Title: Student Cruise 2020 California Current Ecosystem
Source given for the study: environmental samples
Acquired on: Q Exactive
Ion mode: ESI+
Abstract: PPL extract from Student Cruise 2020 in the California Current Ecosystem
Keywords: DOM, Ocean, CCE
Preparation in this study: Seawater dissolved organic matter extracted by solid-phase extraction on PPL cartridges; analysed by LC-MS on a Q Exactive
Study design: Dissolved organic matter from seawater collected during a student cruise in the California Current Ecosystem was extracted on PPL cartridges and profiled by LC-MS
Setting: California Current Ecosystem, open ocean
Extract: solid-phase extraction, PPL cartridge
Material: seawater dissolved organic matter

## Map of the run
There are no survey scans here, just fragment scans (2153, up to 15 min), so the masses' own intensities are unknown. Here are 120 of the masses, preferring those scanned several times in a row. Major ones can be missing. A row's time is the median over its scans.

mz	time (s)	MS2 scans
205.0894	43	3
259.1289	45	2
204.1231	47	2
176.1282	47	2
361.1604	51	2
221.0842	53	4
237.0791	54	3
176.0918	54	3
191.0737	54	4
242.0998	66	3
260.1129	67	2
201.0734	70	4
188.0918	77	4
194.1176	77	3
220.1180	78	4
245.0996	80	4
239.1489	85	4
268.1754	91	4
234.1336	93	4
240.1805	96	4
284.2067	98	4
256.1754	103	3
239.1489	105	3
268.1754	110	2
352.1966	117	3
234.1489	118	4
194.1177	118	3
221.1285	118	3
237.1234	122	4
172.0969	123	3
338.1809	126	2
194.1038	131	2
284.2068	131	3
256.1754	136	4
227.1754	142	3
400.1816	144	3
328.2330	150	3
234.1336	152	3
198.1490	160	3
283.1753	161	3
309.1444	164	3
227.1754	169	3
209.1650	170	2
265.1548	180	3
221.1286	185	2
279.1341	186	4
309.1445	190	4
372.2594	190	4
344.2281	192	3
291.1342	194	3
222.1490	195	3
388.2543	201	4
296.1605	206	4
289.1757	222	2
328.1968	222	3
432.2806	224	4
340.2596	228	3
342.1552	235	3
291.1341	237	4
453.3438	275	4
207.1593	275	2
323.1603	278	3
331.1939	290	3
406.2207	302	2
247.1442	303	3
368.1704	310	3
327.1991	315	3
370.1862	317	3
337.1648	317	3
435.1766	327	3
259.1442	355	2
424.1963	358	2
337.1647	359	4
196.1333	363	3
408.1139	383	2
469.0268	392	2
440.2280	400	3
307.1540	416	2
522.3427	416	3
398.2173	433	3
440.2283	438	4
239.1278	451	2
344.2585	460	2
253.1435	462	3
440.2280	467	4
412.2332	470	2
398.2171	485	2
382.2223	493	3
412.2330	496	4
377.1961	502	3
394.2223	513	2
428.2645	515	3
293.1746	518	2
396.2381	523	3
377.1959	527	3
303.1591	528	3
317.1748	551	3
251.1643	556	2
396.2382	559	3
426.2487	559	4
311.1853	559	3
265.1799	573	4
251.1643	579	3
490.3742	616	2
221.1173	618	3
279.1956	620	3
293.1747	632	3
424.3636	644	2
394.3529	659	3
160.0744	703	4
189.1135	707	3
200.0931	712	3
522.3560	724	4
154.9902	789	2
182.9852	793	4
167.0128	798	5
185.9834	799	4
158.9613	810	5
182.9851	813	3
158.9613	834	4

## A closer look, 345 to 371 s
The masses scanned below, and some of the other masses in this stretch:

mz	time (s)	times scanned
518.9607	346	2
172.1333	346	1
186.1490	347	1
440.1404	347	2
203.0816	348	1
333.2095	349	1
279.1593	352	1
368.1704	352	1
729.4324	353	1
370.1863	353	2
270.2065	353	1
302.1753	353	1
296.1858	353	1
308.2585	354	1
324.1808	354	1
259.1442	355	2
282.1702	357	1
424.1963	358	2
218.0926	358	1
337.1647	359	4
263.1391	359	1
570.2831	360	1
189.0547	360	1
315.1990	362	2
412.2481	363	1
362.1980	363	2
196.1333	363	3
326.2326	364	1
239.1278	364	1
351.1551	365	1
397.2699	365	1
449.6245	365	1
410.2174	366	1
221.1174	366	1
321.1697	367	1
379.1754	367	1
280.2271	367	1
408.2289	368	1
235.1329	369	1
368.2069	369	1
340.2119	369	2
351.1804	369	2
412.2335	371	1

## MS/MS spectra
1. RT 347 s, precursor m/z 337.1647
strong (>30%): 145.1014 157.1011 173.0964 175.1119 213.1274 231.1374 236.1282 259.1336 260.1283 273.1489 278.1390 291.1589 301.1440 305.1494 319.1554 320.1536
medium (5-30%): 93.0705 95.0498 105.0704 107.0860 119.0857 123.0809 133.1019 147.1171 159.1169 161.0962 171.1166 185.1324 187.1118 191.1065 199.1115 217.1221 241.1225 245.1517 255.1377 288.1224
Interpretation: Mass differences fit H2O to 319.1554, 2 H2O to 301.1440, CH2O2 + H2O to 273.1489, C6H10O5 to 175.1119. Low-mass fragments fit 173.0964 C12H13O+, 161.0962 C11H13O+, 159.1169 C12H15+, 147.1171 C11H15+, 123.0809 C8H11O+, 119.0857 C9H11+, 107.0860 C8H11+, 105.0704 C8H9+, 95.0498 C6H7O+, 93.0705 C7H9+. No formula scored well. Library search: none.

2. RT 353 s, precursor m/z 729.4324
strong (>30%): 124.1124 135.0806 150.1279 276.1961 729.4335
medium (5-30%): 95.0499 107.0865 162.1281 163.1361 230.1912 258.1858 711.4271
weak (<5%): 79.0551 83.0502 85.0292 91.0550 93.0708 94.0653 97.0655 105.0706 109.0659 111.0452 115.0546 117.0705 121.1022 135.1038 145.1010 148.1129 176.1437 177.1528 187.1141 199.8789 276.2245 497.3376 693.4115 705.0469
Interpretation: Ion formula probably C40H61N2O10+.
Assigned peaks:
79.0551 C6H7+
91.0550 C7H7+
93.0708 C7H9+
95.0499 C6H7O+
105.0706 C8H9+
107.0865 C8H11+
109.0659 C7H9O+
124.1124 C8H14N+
135.0806 C9H11O+
148.1129 C10H14N+
150.1279 C10H16N+
162.1281 C11H16N+
163.1361 C11H17N+•
176.1437 C12H18N+
230.1912 C16H24N+
258.1858 C17H24NO+
276.1961 C17H26NO2+
693.4115 C40H57N2O8+
729.4335 C40H61N2O10+ (precursor)

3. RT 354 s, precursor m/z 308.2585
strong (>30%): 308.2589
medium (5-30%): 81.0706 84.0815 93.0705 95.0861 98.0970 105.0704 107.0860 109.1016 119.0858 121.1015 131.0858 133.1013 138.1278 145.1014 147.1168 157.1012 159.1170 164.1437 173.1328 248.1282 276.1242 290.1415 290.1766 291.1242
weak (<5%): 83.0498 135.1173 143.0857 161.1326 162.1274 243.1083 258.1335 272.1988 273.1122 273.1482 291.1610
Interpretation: Ion C19H34NO2+, likely [M+H]+ of C19H33NO2; structure open.
Assigned peaks:
81.0706 C6H9+
83.0498 C5H7O+
84.0815 C5H10N+
93.0705 C7H9+
95.0861 C7H11+
98.0970 C6H12N+
105.0704 C8H9+
107.0860 C8H11+
109.1016 C8H13+
119.0858 C9H11+
131.0858 C10H11+
135.1173 C10H15+
138.1278 C9H16N+
143.0857 C11H11+
147.1168 C11H15+
157.1012 C12H13+
159.1170 C12H15+
161.1326 C12H17+
162.1274 C11H16N+
164.1437 C11H18N+
308.2589 C19H34NO2+ (precursor)

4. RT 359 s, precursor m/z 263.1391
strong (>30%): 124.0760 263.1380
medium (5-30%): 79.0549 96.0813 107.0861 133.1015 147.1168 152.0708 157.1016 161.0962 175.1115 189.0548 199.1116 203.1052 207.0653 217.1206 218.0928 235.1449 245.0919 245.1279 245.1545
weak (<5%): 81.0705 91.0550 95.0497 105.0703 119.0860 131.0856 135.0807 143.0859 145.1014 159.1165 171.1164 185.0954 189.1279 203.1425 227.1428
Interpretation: Mass differences fit CO to 235.1449. Tentative formulas, best first: C14H19N2O3+ 0.95. Assuming C14H19N2O3+: fragments: 235.1449 C13H19N2O2+, 189.1279 C13H17O+, 189.0548 C11H9O3+, 175.1115 C12H15O+, 161.0962 C11H13O+, 159.1165 C12H15+, 157.1016 C12H13+, 152.0708 C8H10NO2+, 147.1168 C11H15+, 143.0859 C11H11+, 135.0807 C9H11O+, 131.0856 C10H11+, 124.0760 C7H10NO+, 119.0860 C9H11+, 107.0861 C8H11+, 105.0703 C8H9+, 96.0813 C6H10N+, 95.0497 C6H7O+, 91.0550 C7H7+, 81.0705 C6H9+, 79.0549 C6H7+. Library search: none.

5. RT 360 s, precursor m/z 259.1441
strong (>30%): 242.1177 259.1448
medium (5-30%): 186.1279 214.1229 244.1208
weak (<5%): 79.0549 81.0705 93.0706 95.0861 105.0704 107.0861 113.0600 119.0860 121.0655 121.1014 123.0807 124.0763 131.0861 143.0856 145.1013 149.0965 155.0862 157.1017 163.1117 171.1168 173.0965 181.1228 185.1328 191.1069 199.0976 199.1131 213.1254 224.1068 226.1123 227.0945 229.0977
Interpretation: Ion C15H19N2O2+, likely [M+H]+ of C15H18N2O2; structure open.
Assigned peaks:
79.0549 C6H7+
81.0705 C6H9+
93.0706 C7H9+
95.0861 C7H11+
105.0704 C8H9+
107.0861 C8H11+
113.0600 C6H9O2+
119.0860 C9H11+
121.0655 C8H9O+
123.0807 C8H11O+
124.0763 C7H10NO+
131.0861 C10H11+
143.0856 C11H11+
149.0965 C10H13O+
155.0862 C12H11+
157.1017 C12H13+
163.1117 C11H15O+
171.1168 C13H15+
173.0965 C12H13O+
181.1228 C11H17O2+
185.1328 C14H17+
186.1279 C13H16N+
191.1069 C12H15O2+
199.1131 C14H15O+
214.1229 C14H16NO+
224.1068 C15H14NO+
229.0977 C13H13N2O2+
242.1177 C15H16NO2+
259.1448 C15H19N2O2+ (precursor)

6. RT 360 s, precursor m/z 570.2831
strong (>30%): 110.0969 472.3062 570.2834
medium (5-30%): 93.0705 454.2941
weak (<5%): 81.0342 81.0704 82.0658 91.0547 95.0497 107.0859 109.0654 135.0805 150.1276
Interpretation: Tentative formulas, best first: C28H45NO9P+ 0.60. Top candidate: [M+H]+ of C28H44NO9P. Assuming C28H45NO9P+: fragments: 472.3062 C28H42NO5+, 110.0969 C7H12N+, 93.0705 C7H9+. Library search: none.

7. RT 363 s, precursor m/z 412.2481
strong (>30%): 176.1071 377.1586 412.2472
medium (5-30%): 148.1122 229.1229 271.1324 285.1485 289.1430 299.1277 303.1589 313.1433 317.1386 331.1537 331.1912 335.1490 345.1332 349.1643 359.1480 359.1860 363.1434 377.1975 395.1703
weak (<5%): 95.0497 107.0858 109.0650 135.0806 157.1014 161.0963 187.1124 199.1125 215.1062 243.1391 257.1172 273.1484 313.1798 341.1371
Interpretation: Low-mass fragments fit 161.0963 C11H13O+, 157.1014 C12H13+, 148.1122 C10H14N+, 135.0806 C9H11O+, 109.0650 C7H9O+, 107.0858 C8H11+, 95.0497 C6H7O+. No formula scored well. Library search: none.

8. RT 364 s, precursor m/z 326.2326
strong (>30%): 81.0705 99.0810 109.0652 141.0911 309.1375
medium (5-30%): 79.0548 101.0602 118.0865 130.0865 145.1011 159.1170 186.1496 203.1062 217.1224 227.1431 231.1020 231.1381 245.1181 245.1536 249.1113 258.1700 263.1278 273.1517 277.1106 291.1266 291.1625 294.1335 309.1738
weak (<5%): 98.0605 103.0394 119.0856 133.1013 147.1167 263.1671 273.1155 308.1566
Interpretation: Mass differences fit C5H8 to 258.1700. Tentative formulas, best first: C18H32NO4+ 0.69. Assuming C18H32NO4+: peaks explained: 258.1700 C13H24NO4+, 245.1536 C16H21O2+, 231.1381 C15H19O2+, 227.1431 C16H19O+, 186.1496 C10H20NO2+, 159.1170 C12H15+, 147.1167 C11H15+, 141.0911 C8H13O2+, 130.0865 C6H12NO2+, 119.0856 C9H11+, 118.0865 C5H12NO2+, 109.0652 C7H9O+, 103.0394 C4H7O3+, 101.0602 C5H9O2+, 99.0810 C6H11O+, 98.0605 C5H8NO+, 81.0705 C6H9+, 79.0548 C6H7+. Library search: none.

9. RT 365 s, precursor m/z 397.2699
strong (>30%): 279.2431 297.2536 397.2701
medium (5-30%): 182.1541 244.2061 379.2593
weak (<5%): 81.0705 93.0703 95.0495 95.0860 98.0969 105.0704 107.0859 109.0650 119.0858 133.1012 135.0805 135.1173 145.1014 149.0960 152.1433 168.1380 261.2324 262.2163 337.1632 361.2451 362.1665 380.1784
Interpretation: Ion C21H37N2O5+, likely [M+H]+ of C21H36N2O5; structure open.
Assigned peaks:
98.0969 C6H12N+
182.1541 C11H20NO+
244.2061 C17H26N+
279.2431 C17H31N2O+
397.2701 C21H37N2O5+ (precursor)

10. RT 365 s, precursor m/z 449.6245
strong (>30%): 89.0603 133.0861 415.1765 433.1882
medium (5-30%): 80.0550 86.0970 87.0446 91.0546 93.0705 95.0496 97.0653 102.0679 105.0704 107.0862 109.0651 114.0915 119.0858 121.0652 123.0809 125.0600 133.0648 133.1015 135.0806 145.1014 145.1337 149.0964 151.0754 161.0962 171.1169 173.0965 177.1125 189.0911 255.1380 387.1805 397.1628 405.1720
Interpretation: Low-mass fragments fit 149.0964 C10H13O+, 145.1337 C7H17N2O+, 135.0806 C9H11O+, 133.0648 C9H9O+, 125.0600 C7H9O2+, 123.0809 C8H11O+, 121.0652 C8H9O+, 119.0858 C9H11+, 114.0915 C6H12NO+, 109.0651 C7H9O+, 107.0862 C8H11+, 105.0704 C8H9+, 97.0653 C6H9O+, 95.0496 C6H7O+, 93.0705 C7H9+, 91.0546 C7H7+, 89.0603 C4H9O2+, 87.0446 C4H7O2+, 86.0970 C5H12N+. Possible markers: 89.0603 (polyethylene glycol unit). No formula scored well. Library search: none.

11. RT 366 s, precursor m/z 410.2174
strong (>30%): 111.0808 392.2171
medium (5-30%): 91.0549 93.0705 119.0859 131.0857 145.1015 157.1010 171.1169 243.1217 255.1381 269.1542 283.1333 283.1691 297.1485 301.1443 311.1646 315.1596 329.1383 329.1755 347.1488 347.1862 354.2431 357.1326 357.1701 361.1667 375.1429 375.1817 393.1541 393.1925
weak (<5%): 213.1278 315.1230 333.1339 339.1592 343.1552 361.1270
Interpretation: Ion C21H32NO7+, likely [M+NH4]+ of C21H28O7; structure open.

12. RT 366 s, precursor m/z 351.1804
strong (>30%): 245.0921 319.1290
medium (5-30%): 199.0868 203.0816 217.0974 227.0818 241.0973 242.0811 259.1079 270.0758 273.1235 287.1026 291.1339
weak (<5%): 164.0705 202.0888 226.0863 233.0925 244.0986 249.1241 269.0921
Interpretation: Ion formula probably C19H27O6+. This scan alone may not settle the call. Much of the strong signal is not assigned to this ion.

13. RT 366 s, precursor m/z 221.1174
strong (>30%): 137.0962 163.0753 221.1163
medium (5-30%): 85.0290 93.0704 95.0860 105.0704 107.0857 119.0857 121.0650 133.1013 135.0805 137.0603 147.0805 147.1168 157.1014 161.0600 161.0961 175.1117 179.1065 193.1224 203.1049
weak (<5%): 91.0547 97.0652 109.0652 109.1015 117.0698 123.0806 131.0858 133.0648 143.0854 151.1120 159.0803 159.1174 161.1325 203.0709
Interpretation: Mass differences fit CO to 193.1224, C2H2O to 179.1065, CH2O2 to 175.1117, C2H4O2 to 161.0961. Low-mass fragments fit 157.1014 C12H13+, 147.0805 C10H11O+, 137.0962 C9H13O+, 137.0603 C8H9O2+, 135.0805 C9H11O+, 121.0650 C8H9O+, 119.0857 C9H11+, 107.0857 C8H11+, 105.0704 C8H9+, 95.0860 C7H11+, 93.0704 C7H9+, 85.0290 C4H5O2+. No formula scored well. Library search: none.

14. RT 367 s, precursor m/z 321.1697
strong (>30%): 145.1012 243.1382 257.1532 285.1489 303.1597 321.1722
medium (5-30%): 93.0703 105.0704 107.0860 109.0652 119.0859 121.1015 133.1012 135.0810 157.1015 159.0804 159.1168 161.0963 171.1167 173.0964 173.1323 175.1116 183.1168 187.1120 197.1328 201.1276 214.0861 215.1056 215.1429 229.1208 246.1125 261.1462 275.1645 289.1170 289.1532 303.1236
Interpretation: Ion C18H25O5+, likely [M+H]+ of C18H24O5; structure open.
Assigned peaks:
93.0703 C7H9+
105.0704 C8H9+
107.0860 C8H11+
109.0652 C7H9O+
119.0859 C9H11+
135.0810 C9H11O+
157.1015 C12H13+
159.0804 C11H11O+
159.1168 C12H15+
161.0963 C11H13O+
171.1167 C13H15+
173.0964 C12H13O+
173.1323 C13H17+
175.1116 C12H15O+
183.1168 C14H15+
187.1120 C13H15O+
197.1328 C15H17+
201.1276 C14H17O+
215.1429 C15H19O+
243.1382 C16H19O2+
275.1645 C17H23O3+
285.1489 C18H21O3+
303.1597 C18H23O4+
321.1722 C18H25O5+ (precursor)

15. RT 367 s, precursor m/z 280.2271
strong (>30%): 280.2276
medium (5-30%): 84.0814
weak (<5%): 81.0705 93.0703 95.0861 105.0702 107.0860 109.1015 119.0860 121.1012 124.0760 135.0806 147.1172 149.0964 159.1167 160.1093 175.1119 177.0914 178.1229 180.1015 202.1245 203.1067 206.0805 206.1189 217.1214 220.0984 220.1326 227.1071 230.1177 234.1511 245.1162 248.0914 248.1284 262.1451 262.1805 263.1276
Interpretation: Ion formula probably C17H30NO2+.
Assigned peaks:
81.0705 C6H9+
84.0814 C5H10N+
93.0703 C7H9+
105.0702 C8H9+
107.0860 C8H11+
109.1015 C8H13+
119.0860 C9H11+
149.0964 C10H13O+
178.1229 C11H16NO+
280.2276 C17H30NO2+ (precursor)

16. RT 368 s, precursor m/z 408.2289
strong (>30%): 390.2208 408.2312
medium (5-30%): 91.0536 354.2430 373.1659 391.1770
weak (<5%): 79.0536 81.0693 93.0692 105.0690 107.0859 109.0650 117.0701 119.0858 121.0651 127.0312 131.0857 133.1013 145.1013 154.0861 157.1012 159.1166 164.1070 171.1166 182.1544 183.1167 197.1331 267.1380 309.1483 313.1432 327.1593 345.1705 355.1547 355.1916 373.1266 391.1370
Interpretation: Low-mass fragments fit 131.0857 C10H11+, 119.0858 C9H11+. No formula scored well. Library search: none.

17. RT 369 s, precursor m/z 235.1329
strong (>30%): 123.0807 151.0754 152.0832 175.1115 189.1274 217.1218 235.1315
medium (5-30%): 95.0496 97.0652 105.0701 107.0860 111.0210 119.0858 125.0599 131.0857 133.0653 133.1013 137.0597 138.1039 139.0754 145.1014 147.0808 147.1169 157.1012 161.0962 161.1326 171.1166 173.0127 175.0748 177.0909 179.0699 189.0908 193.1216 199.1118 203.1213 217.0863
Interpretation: Mass differences fit CH2O2 to 189.1274, C4H8 to 179.0699, C2H4O2 to 175.1115, CH2O2 + H2O to 171.1166. Low-mass fragments fit 161.1326 C12H17+, 147.1169 C11H15+, 131.0857 C10H11+, 125.0599 C7H9O2+, 123.0807 C8H11O+, 119.0858 C9H11+, 107.0860 C8H11+, 105.0701 C8H9+, 97.0652 C6H9O+, 95.0496 C6H7O+. No formula scored well. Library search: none.

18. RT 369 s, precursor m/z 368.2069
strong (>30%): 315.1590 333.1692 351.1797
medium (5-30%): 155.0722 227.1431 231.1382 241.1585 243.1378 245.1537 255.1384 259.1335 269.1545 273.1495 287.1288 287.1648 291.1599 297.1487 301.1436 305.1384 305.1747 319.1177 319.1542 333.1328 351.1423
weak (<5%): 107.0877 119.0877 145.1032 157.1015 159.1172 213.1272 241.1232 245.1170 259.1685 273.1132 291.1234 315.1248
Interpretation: Ion C19H30NO6+, likely [M+NH4]+ of C19H26O6; structure open.

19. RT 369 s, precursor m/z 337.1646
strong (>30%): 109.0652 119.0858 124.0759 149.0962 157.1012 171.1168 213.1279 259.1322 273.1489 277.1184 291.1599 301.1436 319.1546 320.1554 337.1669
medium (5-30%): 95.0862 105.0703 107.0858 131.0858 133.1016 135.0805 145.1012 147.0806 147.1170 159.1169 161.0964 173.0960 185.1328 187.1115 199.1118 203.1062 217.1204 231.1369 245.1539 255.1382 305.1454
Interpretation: Ion C18H25O6+, likely [M+H]+ of C18H24O6; structure open.
Assigned peaks:
95.0862 C7H11+
105.0703 C8H9+
107.0858 C8H11+
109.0652 C7H9O+
119.0858 C9H11+
131.0858 C10H11+
135.0805 C9H11O+
147.0806 C10H11O+
147.1170 C11H15+
149.0962 C10H13O+
157.1012 C12H13+
159.1169 C12H15+
161.0964 C11H13O+
171.1168 C13H15+
173.0960 C12H13O+
185.1328 C14H17+
187.1115 C13H15O+
199.1118 C14H15O+
213.1279 C15H17O+
245.1539 C16H21O2+
255.1382 C17H19O2+
273.1489 C17H21O3+
291.1599 C17H23O4+
301.1436 C18H21O4+
319.1546 C18H23O5+
337.1669 C18H25O6+ (precursor)

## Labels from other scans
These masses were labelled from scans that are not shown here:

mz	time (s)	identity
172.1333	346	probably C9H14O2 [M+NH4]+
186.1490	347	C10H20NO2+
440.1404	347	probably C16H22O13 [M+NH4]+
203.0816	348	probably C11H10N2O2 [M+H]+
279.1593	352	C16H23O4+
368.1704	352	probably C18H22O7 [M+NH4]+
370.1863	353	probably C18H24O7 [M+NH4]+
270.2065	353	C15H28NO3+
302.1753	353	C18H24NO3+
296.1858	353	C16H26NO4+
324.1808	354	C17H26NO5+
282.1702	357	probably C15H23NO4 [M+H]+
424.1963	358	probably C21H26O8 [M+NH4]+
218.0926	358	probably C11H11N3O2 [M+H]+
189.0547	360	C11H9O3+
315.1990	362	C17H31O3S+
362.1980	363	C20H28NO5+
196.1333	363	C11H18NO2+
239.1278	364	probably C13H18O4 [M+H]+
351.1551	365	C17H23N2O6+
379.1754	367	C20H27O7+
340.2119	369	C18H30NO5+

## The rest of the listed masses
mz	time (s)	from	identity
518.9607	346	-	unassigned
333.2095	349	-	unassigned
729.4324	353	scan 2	tentatively C40H61N2O10+
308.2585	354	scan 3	probably C19H33NO2 [M+H]+
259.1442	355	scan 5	probably C15H18N2O2 [M+H]+
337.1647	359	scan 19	probably C18H24O6 [M+H]+
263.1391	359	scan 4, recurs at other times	unassigned (perhaps background, or a peak's tail)
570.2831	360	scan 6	unassigned
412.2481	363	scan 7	unassigned
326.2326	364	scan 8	unassigned
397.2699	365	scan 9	probably C21H36N2O5 [M+H]+
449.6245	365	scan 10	unassigned
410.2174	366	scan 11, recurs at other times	probably C21H28O7 [M+NH4]+ (perhaps background, or a peak's tail)
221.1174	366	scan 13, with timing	probably [M+H-H2O]+ of the molecule that gives 239.1278 (C13H18O4)
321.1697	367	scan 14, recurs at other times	probably C18H24O5 [M+H]+ (perhaps background, or a peak's tail)
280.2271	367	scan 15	tentatively C17H30NO2+
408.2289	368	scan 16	unassigned
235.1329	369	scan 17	unassigned
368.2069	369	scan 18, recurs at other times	probably C19H26O6 [M+NH4]+ (perhaps background, or a peak's tail)
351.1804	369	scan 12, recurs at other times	tentatively C19H27O6+ (the spectrum may be mixed) (perhaps background, or a peak's tail)
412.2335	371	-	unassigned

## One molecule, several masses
- At 364 s, 2 masses probably come from one molecule, C13H18O4: 239.1278 [M+H]+ and 221.1174 [M+H-H2O]+.